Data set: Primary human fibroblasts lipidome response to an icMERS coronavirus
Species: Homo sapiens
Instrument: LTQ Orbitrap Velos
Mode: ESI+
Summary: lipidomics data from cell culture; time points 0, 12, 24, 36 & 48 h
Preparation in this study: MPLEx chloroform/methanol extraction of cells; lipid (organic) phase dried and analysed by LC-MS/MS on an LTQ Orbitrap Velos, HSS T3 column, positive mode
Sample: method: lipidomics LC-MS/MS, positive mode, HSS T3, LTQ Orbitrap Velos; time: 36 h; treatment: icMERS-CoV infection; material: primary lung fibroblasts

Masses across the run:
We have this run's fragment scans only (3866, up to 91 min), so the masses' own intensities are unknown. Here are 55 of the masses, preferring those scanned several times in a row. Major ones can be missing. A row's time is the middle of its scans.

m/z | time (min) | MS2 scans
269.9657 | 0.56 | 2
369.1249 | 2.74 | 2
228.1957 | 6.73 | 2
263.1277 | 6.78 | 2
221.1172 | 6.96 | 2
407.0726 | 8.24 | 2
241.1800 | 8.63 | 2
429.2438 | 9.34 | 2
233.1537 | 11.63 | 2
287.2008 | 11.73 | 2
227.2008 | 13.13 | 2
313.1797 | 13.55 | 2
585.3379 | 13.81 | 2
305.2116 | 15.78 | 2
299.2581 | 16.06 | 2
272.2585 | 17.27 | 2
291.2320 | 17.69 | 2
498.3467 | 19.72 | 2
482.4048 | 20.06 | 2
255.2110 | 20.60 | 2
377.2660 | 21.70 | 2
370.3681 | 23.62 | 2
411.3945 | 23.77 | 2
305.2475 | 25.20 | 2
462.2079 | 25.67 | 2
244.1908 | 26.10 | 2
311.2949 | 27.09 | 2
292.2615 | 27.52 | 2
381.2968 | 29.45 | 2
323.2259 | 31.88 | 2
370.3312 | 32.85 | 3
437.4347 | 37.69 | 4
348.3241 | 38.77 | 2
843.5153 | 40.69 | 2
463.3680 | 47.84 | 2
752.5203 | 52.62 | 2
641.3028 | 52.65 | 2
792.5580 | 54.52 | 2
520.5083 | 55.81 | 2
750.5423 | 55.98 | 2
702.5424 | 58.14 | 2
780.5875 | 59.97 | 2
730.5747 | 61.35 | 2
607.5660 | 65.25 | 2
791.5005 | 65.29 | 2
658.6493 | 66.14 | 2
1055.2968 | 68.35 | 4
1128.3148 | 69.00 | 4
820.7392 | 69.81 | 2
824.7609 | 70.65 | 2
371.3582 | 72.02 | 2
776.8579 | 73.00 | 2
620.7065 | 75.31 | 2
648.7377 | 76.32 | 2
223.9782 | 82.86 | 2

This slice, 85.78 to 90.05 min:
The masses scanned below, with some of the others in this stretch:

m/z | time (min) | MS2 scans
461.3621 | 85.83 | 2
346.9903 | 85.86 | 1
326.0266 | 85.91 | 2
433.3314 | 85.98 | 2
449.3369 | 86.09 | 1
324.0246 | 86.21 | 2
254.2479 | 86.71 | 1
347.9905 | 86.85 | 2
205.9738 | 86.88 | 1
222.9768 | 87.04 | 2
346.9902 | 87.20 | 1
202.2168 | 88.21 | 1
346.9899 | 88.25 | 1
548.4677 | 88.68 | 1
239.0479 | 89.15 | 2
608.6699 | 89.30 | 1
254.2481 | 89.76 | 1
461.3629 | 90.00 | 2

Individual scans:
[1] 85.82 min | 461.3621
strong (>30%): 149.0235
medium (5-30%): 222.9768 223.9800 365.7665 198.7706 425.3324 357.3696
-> Ion C29H49O4+, likely [M+H]+ of C29H48O4; structure open. Estimated probability 0.84. Likely class: Benzene and substituted derivatives.
Possible structures for C29H48O4 [M+H]+ (probability): 1-O-decyl 2-O-undecyl benzene-1,2-dicarboxylate, CCCCCCCCCCCOC(=O)c1ccccc1C(=O)OCCCCCCCCCC (15%); 2-henicosoxycarbonylbenzoic acid, CCCCCCCCCCCCCCCCCCCCCOC(=O)c1ccccc1C(=O)O (5%); 1-O-octyl 2-O-tridecyl benzene-1,2-dicarboxylate, CCCCCCCCCCCCCOC(=O)c1ccccc1C(=O)OCCCCCCCC (4%); none of these (76%)
Assigned peaks: 149.0235 C8H5O3+

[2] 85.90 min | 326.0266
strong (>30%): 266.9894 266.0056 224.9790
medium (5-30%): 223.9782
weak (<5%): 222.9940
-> Mass differences fit C2H4O2 to 266.0056. Candidate ion formulas, none certain: C14H7F3NO5+ 0.33. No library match.

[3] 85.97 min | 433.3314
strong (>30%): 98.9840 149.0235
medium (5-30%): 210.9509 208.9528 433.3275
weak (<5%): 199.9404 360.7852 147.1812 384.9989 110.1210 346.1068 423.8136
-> Tentative composition C27H45O4+. Some main peaks are unassigned, so the spectrum may be mixed.

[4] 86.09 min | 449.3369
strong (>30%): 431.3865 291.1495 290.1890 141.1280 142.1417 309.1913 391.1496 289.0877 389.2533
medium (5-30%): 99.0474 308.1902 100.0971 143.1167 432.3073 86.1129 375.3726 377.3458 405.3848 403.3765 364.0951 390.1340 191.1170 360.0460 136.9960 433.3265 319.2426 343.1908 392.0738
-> Tentative composition C26H45N2O4+. Some main peaks are unassigned, so the spectrum may be mixed.

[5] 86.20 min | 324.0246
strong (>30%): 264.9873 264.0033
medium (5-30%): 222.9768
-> Mass differences fit C2H4O2 to 264.0033. Candidate ion formulas, none certain: C8H16KNO8P+ 0.71. The first would be C8H16NO8P as [M+K]+. Under C8H16KNO8P+: fragment formulas: 264.9873 C6H11KO7P+, 264.0033 C6H12KNO6P+, 222.9768 C4H9KO6P+. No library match.

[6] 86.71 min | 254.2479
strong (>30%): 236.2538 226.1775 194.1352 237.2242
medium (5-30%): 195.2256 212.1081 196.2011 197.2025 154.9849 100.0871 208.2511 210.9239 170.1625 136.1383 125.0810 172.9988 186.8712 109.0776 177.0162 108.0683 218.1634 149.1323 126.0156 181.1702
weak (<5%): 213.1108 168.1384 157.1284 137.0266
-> Tentative composition C16H32NO+. Some main peaks are unassigned, so the spectrum may be mixed.

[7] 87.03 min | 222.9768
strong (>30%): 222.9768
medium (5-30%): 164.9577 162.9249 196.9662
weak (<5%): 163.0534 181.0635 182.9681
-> Reads as inorganic or metal-containing ion. Estimated probability 0.80.

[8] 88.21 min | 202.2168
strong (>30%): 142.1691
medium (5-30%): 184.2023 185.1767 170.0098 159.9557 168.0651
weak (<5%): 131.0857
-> Tentative composition C12H28NO+. Some main peaks are unassigned, so the spectrum may be mixed.

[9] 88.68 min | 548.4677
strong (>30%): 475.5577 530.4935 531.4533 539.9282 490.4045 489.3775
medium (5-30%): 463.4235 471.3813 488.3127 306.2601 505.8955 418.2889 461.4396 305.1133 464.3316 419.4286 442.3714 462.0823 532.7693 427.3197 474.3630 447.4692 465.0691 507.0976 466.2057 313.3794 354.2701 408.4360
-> Tentative composition C34H62NO4+. This scan alone may not settle the call. Some main peaks are unassigned, so the spectrum may be mixed.

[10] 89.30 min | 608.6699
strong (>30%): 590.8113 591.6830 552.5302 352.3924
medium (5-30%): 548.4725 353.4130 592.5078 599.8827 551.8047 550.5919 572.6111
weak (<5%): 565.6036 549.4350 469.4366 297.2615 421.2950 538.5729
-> Reads as inorganic or metal-containing ion. Estimated probability 0.80.

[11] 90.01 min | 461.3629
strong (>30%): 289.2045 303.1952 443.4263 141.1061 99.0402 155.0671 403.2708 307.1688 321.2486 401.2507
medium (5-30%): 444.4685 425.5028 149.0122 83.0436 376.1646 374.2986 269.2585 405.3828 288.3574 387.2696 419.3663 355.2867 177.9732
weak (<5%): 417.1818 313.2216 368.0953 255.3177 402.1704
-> Tentative composition C29H49O4+. Some main peaks are unassigned, so the spectrum may be mixed.

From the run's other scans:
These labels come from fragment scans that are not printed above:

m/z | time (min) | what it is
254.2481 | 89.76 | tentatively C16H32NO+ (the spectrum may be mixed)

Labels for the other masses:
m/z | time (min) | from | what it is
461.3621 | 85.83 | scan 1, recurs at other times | probably C29H48O4 [M+H]+ (perhaps background, or a peak's tail)
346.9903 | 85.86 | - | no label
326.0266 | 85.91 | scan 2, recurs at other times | no label (perhaps background, or a peak's tail)
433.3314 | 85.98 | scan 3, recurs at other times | tentatively C27H45O4+ (the spectrum may be mixed) (perhaps background, or a peak's tail)
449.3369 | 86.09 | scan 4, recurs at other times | tentatively C26H45N2O4+ (the spectrum may be mixed) (perhaps background, or a peak's tail)
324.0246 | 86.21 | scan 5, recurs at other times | no label (perhaps background, or a peak's tail)
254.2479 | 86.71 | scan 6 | tentatively C16H32NO+ (the spectrum may be mixed)
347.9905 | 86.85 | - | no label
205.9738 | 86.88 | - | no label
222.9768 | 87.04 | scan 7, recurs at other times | probably an inorganic or metal-containing ion (perhaps background, or a peak's tail)
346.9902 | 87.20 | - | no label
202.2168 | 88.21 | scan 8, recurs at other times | tentatively C12H28NO+ (the spectrum may be mixed) (perhaps background, or a peak's tail)
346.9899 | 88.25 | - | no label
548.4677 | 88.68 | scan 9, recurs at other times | tentatively C34H62NO4+ (the spectrum may be mixed) (perhaps background, or a peak's tail)
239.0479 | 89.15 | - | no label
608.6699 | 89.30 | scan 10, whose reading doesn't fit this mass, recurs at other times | no label (perhaps background, or a peak's tail)
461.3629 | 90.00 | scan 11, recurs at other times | tentatively C29H49O4+ (the spectrum may be mixed) (perhaps background, or a peak's tail)